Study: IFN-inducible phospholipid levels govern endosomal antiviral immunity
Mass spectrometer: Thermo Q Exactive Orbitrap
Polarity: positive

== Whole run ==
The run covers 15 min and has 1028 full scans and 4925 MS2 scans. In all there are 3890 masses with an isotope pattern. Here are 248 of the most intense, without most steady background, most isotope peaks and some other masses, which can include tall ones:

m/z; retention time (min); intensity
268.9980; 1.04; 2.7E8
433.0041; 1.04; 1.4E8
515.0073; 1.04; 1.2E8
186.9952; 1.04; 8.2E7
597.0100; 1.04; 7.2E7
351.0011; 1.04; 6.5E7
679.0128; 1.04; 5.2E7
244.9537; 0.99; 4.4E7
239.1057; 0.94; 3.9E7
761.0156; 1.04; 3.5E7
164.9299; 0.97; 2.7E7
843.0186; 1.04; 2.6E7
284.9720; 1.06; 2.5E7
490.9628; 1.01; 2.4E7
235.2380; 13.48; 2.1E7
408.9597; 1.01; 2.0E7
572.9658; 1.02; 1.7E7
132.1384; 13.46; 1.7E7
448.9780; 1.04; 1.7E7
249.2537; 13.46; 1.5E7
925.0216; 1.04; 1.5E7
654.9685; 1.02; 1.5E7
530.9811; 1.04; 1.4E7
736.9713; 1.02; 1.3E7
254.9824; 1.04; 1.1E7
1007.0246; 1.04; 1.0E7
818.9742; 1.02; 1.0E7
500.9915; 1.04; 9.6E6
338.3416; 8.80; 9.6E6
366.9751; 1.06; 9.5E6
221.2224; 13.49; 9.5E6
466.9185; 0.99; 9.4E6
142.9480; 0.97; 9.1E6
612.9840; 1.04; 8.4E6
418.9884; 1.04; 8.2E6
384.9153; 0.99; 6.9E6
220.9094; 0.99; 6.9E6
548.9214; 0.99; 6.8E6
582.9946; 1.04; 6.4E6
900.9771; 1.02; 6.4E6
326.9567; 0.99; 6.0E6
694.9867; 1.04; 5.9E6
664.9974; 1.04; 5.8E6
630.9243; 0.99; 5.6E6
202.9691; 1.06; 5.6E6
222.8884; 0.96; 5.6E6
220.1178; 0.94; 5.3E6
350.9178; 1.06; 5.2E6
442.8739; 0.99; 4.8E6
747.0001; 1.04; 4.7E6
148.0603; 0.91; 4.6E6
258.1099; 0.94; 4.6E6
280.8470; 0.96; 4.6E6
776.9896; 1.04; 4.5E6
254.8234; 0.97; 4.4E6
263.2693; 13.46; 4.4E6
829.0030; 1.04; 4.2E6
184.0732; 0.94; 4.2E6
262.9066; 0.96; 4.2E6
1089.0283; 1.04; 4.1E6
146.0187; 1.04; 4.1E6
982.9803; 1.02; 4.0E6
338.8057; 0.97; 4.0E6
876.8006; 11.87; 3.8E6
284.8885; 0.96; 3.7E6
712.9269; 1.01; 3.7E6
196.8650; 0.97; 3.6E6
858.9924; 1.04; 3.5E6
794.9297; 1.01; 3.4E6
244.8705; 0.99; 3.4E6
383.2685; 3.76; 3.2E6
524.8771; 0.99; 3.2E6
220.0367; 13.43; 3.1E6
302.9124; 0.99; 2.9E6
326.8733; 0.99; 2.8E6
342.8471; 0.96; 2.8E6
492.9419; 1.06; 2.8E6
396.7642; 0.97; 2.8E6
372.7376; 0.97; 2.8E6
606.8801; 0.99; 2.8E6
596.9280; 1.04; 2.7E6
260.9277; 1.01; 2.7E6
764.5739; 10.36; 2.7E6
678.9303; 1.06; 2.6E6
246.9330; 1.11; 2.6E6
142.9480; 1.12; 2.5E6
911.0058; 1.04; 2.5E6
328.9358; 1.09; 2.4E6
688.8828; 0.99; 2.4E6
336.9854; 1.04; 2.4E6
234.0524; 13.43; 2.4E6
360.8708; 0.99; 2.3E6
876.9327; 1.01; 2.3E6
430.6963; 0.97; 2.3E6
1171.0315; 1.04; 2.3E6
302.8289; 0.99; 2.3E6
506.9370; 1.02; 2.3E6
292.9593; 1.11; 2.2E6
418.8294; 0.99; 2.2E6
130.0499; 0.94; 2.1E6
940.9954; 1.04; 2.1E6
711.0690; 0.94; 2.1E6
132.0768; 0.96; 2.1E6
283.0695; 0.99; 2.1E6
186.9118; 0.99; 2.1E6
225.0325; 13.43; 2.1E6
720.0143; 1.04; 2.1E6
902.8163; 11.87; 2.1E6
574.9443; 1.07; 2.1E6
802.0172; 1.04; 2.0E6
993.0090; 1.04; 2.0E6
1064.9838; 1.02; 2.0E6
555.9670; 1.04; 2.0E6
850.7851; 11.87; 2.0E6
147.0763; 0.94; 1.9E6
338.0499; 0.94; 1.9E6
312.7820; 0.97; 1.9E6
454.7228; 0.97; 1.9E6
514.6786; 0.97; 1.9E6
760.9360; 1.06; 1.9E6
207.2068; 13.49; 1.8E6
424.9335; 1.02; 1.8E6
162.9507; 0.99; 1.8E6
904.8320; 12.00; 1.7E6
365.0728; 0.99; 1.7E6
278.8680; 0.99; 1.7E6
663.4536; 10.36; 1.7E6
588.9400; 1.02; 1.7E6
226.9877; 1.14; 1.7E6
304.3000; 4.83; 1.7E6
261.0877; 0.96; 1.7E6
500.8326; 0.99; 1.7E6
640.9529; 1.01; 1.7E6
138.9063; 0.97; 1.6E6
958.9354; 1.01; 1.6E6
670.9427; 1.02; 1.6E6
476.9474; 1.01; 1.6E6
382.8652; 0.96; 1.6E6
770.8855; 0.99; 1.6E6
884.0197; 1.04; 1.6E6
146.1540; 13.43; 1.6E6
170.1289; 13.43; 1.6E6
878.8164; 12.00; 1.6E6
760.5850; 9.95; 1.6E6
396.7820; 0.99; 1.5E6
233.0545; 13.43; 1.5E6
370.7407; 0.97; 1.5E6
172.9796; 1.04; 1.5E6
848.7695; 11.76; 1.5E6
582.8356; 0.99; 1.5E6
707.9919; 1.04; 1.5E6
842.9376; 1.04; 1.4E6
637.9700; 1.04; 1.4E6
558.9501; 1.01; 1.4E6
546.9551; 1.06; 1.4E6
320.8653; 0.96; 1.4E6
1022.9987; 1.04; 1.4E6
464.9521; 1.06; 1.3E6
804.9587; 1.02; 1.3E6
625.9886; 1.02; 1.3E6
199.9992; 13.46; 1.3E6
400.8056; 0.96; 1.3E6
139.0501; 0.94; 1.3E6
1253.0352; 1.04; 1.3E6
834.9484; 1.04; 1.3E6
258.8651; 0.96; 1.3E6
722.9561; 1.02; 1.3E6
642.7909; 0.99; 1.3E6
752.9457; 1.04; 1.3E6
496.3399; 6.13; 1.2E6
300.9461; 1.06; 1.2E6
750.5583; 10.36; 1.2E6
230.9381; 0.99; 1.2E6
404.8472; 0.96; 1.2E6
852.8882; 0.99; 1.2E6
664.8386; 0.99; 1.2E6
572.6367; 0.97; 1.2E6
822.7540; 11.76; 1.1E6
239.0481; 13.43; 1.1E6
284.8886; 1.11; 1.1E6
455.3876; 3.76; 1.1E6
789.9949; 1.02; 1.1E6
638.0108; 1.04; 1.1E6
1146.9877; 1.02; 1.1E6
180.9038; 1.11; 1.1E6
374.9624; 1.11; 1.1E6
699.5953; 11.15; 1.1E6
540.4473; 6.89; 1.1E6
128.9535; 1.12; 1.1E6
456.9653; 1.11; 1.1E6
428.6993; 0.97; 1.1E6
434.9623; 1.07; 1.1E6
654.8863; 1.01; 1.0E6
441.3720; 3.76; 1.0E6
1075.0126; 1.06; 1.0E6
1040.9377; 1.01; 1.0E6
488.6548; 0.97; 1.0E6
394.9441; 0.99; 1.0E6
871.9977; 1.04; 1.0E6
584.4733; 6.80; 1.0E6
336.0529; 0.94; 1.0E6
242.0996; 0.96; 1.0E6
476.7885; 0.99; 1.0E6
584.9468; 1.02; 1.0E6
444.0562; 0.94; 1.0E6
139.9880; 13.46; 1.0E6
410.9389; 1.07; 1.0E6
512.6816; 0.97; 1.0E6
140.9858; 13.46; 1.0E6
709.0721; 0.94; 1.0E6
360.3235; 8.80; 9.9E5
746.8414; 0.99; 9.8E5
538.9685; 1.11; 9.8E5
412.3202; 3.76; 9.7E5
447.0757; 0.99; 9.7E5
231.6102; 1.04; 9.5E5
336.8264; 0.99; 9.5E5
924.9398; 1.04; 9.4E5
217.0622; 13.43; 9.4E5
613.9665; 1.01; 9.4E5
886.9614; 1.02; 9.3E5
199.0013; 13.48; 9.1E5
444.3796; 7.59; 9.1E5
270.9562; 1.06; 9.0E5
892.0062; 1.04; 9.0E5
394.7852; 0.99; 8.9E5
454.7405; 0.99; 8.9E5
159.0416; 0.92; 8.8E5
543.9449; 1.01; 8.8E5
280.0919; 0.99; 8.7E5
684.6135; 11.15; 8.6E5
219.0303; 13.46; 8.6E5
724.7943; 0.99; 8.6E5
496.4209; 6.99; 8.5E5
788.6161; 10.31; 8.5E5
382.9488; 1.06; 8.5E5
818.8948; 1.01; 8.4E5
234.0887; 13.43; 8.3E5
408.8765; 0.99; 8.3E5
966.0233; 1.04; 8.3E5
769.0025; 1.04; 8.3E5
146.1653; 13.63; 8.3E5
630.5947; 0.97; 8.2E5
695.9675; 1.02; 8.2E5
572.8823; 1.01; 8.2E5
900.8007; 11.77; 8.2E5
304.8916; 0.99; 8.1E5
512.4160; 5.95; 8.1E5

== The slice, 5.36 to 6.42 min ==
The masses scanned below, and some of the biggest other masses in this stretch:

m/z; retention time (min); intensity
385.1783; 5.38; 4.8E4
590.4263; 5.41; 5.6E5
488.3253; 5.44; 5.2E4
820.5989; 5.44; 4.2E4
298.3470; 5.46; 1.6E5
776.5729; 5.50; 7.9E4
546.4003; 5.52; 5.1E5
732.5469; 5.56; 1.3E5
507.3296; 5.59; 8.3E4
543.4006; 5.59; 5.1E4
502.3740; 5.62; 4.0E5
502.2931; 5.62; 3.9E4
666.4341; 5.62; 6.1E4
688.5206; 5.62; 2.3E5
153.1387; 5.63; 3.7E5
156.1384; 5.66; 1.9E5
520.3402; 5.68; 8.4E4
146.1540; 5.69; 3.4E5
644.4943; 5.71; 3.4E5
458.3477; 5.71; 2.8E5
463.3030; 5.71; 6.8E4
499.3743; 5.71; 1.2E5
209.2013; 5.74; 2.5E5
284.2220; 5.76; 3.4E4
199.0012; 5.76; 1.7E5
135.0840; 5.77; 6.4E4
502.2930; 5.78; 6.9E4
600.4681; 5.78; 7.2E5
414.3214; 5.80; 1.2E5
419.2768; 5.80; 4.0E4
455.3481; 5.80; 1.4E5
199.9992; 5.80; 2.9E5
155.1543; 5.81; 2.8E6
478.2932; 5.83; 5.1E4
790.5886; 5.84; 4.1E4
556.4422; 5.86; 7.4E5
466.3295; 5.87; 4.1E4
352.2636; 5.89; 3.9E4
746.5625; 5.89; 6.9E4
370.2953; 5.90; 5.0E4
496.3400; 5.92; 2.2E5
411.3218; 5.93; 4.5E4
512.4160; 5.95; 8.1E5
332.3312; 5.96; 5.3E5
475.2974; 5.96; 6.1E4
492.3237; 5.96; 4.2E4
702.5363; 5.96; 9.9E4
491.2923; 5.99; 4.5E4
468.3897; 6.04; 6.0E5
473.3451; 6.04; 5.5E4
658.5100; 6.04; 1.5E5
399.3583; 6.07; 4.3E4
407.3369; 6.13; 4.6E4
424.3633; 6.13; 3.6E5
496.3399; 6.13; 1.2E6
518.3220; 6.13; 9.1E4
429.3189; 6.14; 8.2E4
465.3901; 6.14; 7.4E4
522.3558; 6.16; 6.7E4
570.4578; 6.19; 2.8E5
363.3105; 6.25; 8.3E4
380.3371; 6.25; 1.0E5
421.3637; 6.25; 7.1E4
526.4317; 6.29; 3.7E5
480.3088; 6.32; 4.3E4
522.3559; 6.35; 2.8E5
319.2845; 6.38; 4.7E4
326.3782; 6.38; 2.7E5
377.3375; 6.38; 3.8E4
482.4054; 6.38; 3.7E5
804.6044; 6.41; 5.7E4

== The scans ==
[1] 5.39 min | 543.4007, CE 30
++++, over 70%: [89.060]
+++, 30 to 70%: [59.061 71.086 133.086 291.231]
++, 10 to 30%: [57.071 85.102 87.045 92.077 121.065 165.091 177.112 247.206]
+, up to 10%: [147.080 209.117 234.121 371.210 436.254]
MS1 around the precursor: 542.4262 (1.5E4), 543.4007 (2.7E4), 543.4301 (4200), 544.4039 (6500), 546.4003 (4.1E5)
Composition C29H55N2O7+; not identified further. This ion alone may not settle the call. Estimated probability 0.92.
Peak assignments: 247.206 C17H27O+ | 209.117 C12H17O3+ | 165.091 C10H13O2+ | 121.065 C8H9O+ | 87.045 C4H7O2+ | 85.102 C6H13+ | 71.086 C5H11+ | 59.061 C2H7N2+ | 57.071 C4H9+

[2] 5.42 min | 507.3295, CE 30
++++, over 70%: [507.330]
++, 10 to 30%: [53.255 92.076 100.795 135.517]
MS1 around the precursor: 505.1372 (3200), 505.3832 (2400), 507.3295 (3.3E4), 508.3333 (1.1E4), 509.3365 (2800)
Composition C27H48NaO7+; not identified further. This ion alone may not settle the call.

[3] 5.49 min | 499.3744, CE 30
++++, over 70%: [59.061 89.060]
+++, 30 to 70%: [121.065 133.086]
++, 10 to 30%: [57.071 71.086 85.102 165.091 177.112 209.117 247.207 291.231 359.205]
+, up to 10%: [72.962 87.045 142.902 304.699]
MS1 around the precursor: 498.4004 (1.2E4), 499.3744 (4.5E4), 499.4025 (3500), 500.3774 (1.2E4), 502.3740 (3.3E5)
Composition C27H51N2O6+; not identified further. This ion alone may not settle the call. Estimated probability 0.96.
Peak assignments: 247.207 C17H27O+ | 209.117 C12H17O3+ | 165.091 C10H13O2+ | 121.065 C8H9O+ | 87.045 C4H7O2+ | 85.102 C6H13+ | 71.086 C5H11+ | 59.061 C2H7N2+ | 57.071 C4H9+

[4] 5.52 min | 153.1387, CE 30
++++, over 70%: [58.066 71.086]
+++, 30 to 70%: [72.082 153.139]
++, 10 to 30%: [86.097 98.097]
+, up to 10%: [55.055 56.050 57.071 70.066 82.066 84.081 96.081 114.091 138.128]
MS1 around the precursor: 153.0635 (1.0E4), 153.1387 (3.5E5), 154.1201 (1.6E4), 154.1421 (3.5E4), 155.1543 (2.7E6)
Composition C9H17N2+; not identified further. Estimated probability 0.99.
Peak assignments: 153.139 C9H17N2+ precursor | 98.097 C6H12N+ | 96.081 C6H10N+ | 86.097 C5H12N+ | 84.081 C5H10N+ | 72.082 C4H10N+ | 71.086 C5H11+ | 70.066 C4H8N+ | 58.066 C3H8N+ | 57.071 C4H9+ | 56.050 C3H6N+

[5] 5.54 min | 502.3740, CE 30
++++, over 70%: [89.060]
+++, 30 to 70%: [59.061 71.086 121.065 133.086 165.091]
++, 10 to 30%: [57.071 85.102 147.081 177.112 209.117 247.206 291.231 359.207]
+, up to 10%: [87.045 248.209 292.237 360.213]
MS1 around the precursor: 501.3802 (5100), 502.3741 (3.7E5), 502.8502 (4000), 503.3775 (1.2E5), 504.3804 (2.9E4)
Ion C27H52NO7+, likely [M+NH4]+ of C27H48O7; structure open. Estimated probability 0.95. Class: Benzene and substituted derivatives.
Peak assignments: 359.207 C18H31O7+ | 247.206 C17H27O+ | 165.091 C10H13O2+ | 147.081 C10H11O+ | 121.065 C8H9O+ | 87.045 C4H7O2+ | 85.102 C6H13+ | 71.086 C5H11+ | 57.071 C4H9+
Ranked candidates for C27H48O7 [M+NH4]+: CCCCCCC(C)(C)c1ccc(OCCOCCOCCOCCOCCOCCO)cc1 21% | CCCCCCCCCc1ccc(OCCOCCOCCOCCOCCOCCO)cc1 14% | other 65%

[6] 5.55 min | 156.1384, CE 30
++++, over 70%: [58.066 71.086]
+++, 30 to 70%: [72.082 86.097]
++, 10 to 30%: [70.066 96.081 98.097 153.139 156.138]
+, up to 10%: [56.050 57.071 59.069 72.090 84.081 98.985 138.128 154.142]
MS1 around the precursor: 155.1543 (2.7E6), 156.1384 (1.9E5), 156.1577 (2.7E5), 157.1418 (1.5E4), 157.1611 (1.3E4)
Ion C9H18NO+, likely [M+H]+ of C9H17NO; structure open. Estimated probability 0.92.
Peak assignments: 156.138 C9H18NO+ precursor | 138.128 C9H16N+ | 98.097 C6H12N+ | 96.081 C6H10N+ | 86.097 C5H12N+ | 84.081 C5H10N+ | 72.082 C4H10N+ | 71.086 C5H11+ | 70.066 C4H8N+ | 58.066 C3H8N+ | 57.071 C4H9+ | 56.050 C3H6N+

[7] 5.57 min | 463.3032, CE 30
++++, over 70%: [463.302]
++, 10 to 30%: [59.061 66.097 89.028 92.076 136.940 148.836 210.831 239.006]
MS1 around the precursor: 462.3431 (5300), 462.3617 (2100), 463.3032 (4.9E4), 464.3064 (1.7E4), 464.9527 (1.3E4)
Composition C25H44NaO6+; not identified further. This ion alone may not settle the call. Much of the strong signal is not assigned to this ion.

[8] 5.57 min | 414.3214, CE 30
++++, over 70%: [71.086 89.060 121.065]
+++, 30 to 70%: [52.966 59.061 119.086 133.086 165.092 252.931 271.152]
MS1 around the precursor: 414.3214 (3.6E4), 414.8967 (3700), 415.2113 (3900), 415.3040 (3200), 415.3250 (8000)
Ion C23H44NO5+, likely [M+NH4]+ of C23H40O5; structure open. Estimated probability 0.94.
Peak assignments: 165.092 C10H13O2+ | 121.065 C8H9O+ | 119.086 C9H11+ | 71.086 C5H11+

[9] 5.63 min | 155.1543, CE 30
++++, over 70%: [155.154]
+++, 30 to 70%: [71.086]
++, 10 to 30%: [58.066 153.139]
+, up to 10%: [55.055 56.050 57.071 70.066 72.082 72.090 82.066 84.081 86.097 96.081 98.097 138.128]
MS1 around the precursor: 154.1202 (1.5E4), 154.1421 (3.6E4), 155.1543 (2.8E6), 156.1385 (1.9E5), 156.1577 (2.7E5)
Composition C9H19N2+; not identified further. Estimated probability 0.98.
Peak assignments: 155.154 C9H19N2+ precursor | 138.128 C9H16N+ | 98.097 C6H12N+ | 96.081 C6H10N+ | 86.097 C5H12N+ | 84.081 C5H10N+ | 72.082 C4H10N+ | 71.086 C5H11+ | 70.066 C4H8N+ | 58.066 C3H8N+ | 57.071 C4H9+

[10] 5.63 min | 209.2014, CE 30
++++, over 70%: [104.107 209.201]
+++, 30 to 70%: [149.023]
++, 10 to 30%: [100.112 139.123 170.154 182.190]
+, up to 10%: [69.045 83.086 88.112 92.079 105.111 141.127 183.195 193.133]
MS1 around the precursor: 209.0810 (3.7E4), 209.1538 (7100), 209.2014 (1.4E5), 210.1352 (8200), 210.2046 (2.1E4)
Best ion formula, uncertain: C13H25N2+. This spectrum alone may not be enough to confirm it. Much of the strong signal is not assigned to this ion.

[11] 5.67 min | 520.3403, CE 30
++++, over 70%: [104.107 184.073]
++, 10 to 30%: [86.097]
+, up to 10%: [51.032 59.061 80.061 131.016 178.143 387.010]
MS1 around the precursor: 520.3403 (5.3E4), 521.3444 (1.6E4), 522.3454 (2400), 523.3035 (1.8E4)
lysophosphatidylcholine; LPC 18:2; C26H50NO7P; [M+H]+. Double-bond position and branching are not determined.
Peak assignments: 184.073 C5H15NO4P+ | 104.107 C5H14NO+ | 86.097 C5H12N+

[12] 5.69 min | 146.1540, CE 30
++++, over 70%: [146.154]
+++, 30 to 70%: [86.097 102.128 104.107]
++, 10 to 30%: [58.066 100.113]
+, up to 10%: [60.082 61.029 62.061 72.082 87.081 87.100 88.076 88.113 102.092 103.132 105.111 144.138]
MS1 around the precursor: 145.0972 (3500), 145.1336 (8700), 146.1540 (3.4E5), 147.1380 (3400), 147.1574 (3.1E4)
Composition C8H20NO+; not identified further. Estimated probability 0.93. Class: Organonitrogen compounds.
Peak assignments: 146.154 C8H20NO+ precursor | 104.107 C5H14NO+ | 102.128 C6H16N+ | 102.092 C5H12NO+ | 100.113 C6H14N+ | 88.113 C5H14N+ | 88.076 C4H10NO+ | 87.081 C5H11O+ | 86.097 C5H12N+ | 72.082 C4H10N+ | 62.061 C2H8NO+ | 60.082 C3H10N+ | 58.066 C3H8N+

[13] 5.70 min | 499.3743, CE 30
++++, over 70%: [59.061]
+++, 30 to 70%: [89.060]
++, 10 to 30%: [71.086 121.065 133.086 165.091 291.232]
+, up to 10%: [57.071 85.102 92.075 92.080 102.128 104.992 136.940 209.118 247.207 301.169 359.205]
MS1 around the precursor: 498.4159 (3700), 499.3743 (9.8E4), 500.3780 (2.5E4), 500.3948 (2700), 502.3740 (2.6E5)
Composition C27H51N2O6+; not identified further. This ion alone may not settle the call. Estimated probability 0.98.
Peak assignments: 247.207 C17H27O+ | 209.118 C12H17O3+ | 165.091 C10H13O2+ | 121.065 C8H9O+ | 102.128 C6H16N+ | 85.102 C6H13+ | 71.086 C5H11+ | 59.061 C2H7N2+ | 57.071 C4H9+

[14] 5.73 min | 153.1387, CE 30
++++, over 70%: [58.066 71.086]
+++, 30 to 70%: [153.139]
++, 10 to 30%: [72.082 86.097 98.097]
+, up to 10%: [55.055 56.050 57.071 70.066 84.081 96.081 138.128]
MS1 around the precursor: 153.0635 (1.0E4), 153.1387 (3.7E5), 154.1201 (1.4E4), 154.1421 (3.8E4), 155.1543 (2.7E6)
Composition C9H17N2+; not identified further. Estimated probability 0.99.
Peak assignments: 153.139 C9H17N2+ precursor | 98.097 C6H12N+ | 96.081 C6H10N+ | 86.097 C5H12N+ | 84.081 C5H10N+ | 72.082 C4H10N+ | 71.086 C5H11+ | 70.066 C4H8N+ | 58.066 C3H8N+ | 57.071 C4H9+

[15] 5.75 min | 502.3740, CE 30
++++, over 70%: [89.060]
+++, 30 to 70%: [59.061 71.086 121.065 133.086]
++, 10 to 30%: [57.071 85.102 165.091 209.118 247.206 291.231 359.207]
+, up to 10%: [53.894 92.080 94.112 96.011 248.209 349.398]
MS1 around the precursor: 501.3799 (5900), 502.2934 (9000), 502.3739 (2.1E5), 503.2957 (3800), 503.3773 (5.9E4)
Ion C27H52NO7+, likely [M+NH4]+ of C27H48O7; structure open. Estimated probability 0.97. Class: Phenol ethers.
Peak assignments: 359.207 C18H31O7+ | 247.206 C17H27O+ | 209.118 C12H17O3+ | 165.091 C10H13O2+ | 121.065 C8H9O+ | 85.102 C6H13+ | 71.086 C5H11+ | 57.071 C4H9+
Ranked candidates for C27H48O7 [M+NH4]+: CCCCCCCCCc1ccc(OCCOCCOCCOCCOCCOCCO)cc1 50% | CCCCCCC(C)(C)c1ccc(OCCOCCOCCOCCOCCOCCO)cc1 7% | other 43%

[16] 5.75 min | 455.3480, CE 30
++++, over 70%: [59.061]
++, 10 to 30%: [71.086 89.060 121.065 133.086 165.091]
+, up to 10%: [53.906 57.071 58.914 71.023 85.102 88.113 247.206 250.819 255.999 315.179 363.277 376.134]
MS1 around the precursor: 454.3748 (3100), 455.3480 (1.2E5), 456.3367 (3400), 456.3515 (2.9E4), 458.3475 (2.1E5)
Composition C25H47N2O5+; not identified further. This ion alone may not settle the call. Estimated probability 0.94.
Peak assignments: 247.206 C17H27O+ | 165.091 C10H13O2+ | 121.065 C8H9O+ | 88.113 C5H14N+ | 85.102 C6H13+ | 71.086 C5H11+ | 59.061 C2H7N2+

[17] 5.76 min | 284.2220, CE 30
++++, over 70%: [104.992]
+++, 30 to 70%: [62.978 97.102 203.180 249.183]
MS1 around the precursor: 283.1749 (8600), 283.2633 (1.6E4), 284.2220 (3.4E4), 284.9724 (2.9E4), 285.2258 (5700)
Best ion formula, uncertain: C16H30NO3+. This spectrum alone may not be enough to confirm it. The spectrum may be mixed.

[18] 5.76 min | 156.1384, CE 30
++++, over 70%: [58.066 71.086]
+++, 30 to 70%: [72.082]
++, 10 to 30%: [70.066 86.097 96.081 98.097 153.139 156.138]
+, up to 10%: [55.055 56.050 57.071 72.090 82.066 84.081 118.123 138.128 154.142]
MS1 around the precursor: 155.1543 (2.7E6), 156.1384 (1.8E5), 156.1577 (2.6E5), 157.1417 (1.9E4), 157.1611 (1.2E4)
Ion C9H18NO+, likely [M+H]+ of C9H17NO; structure open. Estimated probability 0.92.
Peak assignments: 156.138 C9H18NO+ precursor | 138.128 C9H16N+ | 98.097 C6H12N+ | 96.081 C6H10N+ | 86.097 C5H12N+ | 84.081 C5H10N+ | 82.066 C5H8N+ | 72.082 C4H10N+ | 71.086 C5H11+ | 70.066 C4H8N+ | 58.066 C3H8N+ | 57.071 C4H9+

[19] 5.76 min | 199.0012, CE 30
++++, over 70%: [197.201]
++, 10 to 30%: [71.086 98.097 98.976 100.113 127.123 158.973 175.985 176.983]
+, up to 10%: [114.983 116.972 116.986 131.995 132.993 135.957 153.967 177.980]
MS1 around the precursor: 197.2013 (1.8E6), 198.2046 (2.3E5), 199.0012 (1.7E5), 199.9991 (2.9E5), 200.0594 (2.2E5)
Formula: undetermined. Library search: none. The spectrum may be mixed.

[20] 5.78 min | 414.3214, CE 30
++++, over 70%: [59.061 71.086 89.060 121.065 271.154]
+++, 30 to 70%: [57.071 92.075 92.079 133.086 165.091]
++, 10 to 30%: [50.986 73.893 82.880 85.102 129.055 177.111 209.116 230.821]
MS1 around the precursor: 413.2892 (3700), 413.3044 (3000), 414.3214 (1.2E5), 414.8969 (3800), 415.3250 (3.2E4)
Ion C23H44NO5+, likely [M+NH4]+ of C23H40O5; structure open. Estimated probability 0.96.
Peak assignments: 165.091 C10H13O2+ | 129.055 C6H9O3+ | 121.065 C8H9O+ | 85.102 C6H13+ | 71.086 C5H11+ | 57.071 C4H9+

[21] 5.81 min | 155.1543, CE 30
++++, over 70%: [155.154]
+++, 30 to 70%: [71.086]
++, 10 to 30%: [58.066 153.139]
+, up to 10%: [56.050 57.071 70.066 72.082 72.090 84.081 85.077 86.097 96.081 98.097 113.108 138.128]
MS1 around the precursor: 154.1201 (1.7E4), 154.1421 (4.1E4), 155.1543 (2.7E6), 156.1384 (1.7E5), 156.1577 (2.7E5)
Composition C9H19N2+; not identified further. Estimated probability 0.98.
Peak assignments: 155.154 C9H19N2+ precursor | 138.128 C9H16N+ | 98.097 C6H12N+ | 96.081 C6H10N+ | 86.097 C5H12N+ | 84.081 C5H10N+ | 72.082 C4H10N+ | 71.086 C5H11+ | 70.066 C4H8N+ | 58.066 C3H8N+ | 57.071 C4H9+

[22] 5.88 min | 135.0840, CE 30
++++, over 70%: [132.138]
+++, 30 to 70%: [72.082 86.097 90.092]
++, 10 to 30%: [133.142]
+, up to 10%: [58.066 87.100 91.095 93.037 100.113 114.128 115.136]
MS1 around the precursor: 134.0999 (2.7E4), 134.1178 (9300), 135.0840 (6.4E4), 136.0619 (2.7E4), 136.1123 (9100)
Formula: undetermined. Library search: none.

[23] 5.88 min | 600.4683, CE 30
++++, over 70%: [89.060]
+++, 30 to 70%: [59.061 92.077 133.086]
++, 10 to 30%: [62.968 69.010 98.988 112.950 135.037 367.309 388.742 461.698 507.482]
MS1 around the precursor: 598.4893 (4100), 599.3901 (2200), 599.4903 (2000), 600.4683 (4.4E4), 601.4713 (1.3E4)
[M+NH4]+ of C30H62O10: Polidocanol, CCCCCCCCCCCCOCCOCCOCCOCCOCCOCCOCCOCCOCCO, or an isomer much like it. Much of the strong signal is not assigned to this ion.

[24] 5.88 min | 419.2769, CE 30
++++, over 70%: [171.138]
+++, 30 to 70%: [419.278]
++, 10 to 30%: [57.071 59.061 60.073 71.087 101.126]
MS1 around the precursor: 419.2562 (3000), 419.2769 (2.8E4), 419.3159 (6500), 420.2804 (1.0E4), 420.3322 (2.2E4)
This mass peaks at the same time as that of scan 8, and together they fit one molecule, C23H40O5, as [M+NH4]+ there and [M+Na]+ here. So this ion is probably C23H40NaO5+.
Peak assignments: 419.278 C23H40NaO5+ precursor | 171.138 C10H19O2+ | 71.087 C5H11+ | 57.071 C4H9+

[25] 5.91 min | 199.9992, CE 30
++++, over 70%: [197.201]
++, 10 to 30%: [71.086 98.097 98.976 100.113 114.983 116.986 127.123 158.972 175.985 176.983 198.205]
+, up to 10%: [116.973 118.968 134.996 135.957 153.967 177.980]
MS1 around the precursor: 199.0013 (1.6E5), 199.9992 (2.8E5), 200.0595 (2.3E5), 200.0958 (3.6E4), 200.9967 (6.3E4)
Formula: undetermined. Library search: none. The spectrum may be mixed.

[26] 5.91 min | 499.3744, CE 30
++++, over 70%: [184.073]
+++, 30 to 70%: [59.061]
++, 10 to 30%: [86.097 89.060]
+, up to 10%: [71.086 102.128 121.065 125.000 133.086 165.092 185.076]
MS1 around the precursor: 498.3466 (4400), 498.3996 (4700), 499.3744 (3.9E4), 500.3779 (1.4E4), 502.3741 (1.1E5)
Small ions: 165.092 C10H13O2+, 121.065 C8H9O+, 102.128 C6H16N+, 89.060 C4H9O2+, 86.097 C5H12N+, 71.086 C5H11+. Possible markers: 89.060 (polyethylene glycol unit). Formula: undetermined. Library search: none.

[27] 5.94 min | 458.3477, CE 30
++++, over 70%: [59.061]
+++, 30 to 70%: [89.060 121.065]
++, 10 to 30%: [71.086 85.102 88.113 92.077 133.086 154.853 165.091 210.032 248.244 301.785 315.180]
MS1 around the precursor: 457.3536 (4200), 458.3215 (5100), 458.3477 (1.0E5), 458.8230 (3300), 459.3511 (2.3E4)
Best ion formula, uncertain: C25H48NO6+. A better scan would help confirm this.

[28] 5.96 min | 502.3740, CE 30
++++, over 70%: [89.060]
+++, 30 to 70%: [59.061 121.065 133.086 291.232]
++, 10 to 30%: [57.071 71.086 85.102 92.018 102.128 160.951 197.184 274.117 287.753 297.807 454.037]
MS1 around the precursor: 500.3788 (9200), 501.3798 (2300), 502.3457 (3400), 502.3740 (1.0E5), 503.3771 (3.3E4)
Ion C27H52NO7+, likely [M+NH4]+ of C27H48O7; structure open. A better scan would help confirm this. Estimated probability 0.72.
Peak assignments: 121.065 C8H9O+ | 85.102 C6H13+ | 71.086 C5H11+ | 57.071 C4H9+
Ranked candidates for C27H48O7 [M+NH4]+: CCCCCCCCCc1ccc(OCCOCCOCCOCCOCCOCCO)cc1 32% | other 68%

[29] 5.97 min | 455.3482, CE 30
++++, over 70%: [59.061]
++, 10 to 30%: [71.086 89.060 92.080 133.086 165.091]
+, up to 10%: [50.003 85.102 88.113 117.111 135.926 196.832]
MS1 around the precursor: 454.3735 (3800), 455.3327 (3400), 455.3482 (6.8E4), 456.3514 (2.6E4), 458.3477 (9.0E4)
Best ion formula, uncertain: C25H47N2O5+. This ion alone may not settle the call. Estimated probability 0.65.
Peak assignments: 165.091 C10H13O2+ | 88.113 C5H14N+ | 85.102 C6H13+ | 71.086 C5H11+ | 59.061 C2H7N2+ | 50.003 C3N+

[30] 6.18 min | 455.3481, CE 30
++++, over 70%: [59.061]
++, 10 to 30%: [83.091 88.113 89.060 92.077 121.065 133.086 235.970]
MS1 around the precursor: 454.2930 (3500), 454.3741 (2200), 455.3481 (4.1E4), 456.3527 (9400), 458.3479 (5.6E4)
Best ion formula, uncertain: C25H47N2O5+. This ion alone may not settle the call. Estimated probability 0.79.
Peak assignments: 121.065 C8H9O+ | 88.113 C5H14N+ | 59.061 C2H7N2+

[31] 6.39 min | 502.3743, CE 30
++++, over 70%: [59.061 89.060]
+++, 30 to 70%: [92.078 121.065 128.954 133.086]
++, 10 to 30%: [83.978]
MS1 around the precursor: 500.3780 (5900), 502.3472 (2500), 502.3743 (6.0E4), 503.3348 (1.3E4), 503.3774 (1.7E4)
Best ion formula, uncertain: C27H52NO7+. Much of the strong signal is not assigned to this ion.

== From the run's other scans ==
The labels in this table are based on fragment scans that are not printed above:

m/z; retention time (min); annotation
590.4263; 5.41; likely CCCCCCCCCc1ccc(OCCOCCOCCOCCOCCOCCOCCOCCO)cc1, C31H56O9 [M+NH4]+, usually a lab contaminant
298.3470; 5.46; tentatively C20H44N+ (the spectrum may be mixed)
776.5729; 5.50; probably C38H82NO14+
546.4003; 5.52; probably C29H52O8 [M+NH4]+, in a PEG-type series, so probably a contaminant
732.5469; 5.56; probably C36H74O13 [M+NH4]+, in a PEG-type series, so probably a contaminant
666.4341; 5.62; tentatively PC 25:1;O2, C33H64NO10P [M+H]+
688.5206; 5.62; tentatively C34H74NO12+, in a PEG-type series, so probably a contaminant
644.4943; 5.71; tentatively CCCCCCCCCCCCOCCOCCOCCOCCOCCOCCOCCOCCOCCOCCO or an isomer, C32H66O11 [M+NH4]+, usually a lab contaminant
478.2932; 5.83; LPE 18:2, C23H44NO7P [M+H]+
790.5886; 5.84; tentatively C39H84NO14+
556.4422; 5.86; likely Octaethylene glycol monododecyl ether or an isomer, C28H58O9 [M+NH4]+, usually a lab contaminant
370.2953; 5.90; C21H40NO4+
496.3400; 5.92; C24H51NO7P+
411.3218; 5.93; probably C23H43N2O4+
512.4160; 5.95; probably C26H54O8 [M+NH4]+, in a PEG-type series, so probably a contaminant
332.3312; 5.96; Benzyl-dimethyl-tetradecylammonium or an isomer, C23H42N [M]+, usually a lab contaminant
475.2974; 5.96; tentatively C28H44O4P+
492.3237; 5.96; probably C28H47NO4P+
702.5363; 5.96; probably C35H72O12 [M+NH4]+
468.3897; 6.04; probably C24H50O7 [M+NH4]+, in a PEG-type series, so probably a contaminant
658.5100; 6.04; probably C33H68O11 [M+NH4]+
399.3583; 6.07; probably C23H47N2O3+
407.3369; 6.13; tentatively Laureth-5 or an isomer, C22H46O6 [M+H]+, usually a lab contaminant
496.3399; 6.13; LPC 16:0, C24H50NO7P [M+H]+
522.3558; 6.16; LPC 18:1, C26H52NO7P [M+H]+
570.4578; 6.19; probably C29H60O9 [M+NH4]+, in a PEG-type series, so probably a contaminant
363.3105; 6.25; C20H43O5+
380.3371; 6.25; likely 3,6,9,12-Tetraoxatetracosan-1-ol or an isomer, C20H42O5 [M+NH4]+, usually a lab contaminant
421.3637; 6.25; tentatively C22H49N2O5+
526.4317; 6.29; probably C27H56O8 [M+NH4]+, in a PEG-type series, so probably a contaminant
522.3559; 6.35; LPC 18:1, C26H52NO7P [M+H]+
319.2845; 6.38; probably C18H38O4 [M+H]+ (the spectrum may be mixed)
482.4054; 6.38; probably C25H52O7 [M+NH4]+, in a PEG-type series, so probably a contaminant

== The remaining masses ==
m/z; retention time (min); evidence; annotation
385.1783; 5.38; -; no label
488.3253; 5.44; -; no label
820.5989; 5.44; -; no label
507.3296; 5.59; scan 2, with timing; probably [M+Na]+ of the molecule that gives 502.3740 (C27H48O7), in a PEG-type series, so probably a contaminant
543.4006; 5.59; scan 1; probably C29H55N2O7+
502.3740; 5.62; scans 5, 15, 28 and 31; probably C27H48O7 [M+NH4]+, in a PEG-type series, so probably a contaminant
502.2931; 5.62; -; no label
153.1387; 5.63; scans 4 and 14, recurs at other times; C9H17N2+ (perhaps background, or a peak's tail)
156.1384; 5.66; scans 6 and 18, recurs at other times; probably C9H17NO [M+H]+ (perhaps background, or a peak's tail)
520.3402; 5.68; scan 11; LPC 18:2, C26H50NO7P [M+H]+
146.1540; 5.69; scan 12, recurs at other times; C8H20NO+ (perhaps background, or a peak's tail)
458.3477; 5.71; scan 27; tentatively C25H48NO6+, in a PEG-type series, so probably a contaminant
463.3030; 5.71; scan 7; probably C25H44NaO6+ (the spectrum may be mixed)
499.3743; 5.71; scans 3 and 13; probably C27H51N2O6+
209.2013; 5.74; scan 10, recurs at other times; tentatively C13H25N2+ (the spectrum may be mixed) (perhaps background, or a peak's tail)
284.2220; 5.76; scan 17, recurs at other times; tentatively C16H30NO3+ (the spectrum may be mixed) (perhaps background, or a peak's tail)
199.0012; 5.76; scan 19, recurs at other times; no label (perhaps background, or a peak's tail)
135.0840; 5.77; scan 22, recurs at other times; no label (perhaps background, or a peak's tail)
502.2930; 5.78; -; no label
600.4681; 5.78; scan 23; likely Polidocanol or an isomer, C30H62O10 [M+NH4]+ (the spectrum may be mixed), usually a lab contaminant
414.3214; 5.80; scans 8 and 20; probably C23H40O5 [M+NH4]+, in a PEG-type series, so probably a contaminant
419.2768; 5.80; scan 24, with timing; probably [M+Na]+ of the molecule that gives 414.3214 (C23H40O5), in a PEG-type series, so probably a contaminant
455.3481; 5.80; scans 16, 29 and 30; probably C25H47N2O5+
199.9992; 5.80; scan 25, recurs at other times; no label (perhaps background, or a peak's tail)
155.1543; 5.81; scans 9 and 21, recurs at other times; C9H19N2+ (perhaps background, or a peak's tail)
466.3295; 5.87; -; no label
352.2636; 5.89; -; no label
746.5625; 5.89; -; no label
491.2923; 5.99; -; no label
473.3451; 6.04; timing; probably [M+Na]+ of the molecule that gives 468.3897 (C24H50O7), in a PEG-type series, so probably a contaminant
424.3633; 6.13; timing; probably [M+NH4]+ of the molecule that gives 407.3369 (tentatively Laureth-5 or an isomer), usually a lab contaminant
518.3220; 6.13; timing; probably [M+Na]+ of the molecule that gives 496.3399 (LPC 16:0)
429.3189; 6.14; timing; probably [M+Na]+ of the molecule that gives 407.3369 (tentatively Laureth-5 or an isomer), usually a lab contaminant
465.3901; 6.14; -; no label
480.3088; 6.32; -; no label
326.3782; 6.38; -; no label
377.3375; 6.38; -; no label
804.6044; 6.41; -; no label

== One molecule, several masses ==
- At 5.62 min, 2 masses probably come from one molecule, C27H48O7, in a PEG-type series, so probably a contaminant: 502.3740 [M+NH4]+ and 507.3296 [M+Na]+.
- At 5.80 min, 2 masses probably come from one molecule, C23H40O5, in a PEG-type series, so probably a contaminant: 414.3214 [M+NH4]+ and 419.2768 [M+Na]+.
- At 6.04 min, 2 masses probably come from one molecule, C24H50O7, in a PEG-type series, so probably a contaminant: 468.3897 [M+NH4]+ and 473.3451 [M+Na]+.
- At 6.13 min, 2 masses probably come from one molecule, LPC 16:0 (C24H50NO7P): 496.3399 [M+H]+ and 518.3220 [M+Na]+.
- At 6.13 min, 3 masses probably come from one molecule, tentatively Laureth-5 or an isomer (C22H46O6), usually a lab contaminant: 407.3369 [M+H]+, 429.3189 [M+Na]+ and 424.3633 [M+NH4]+.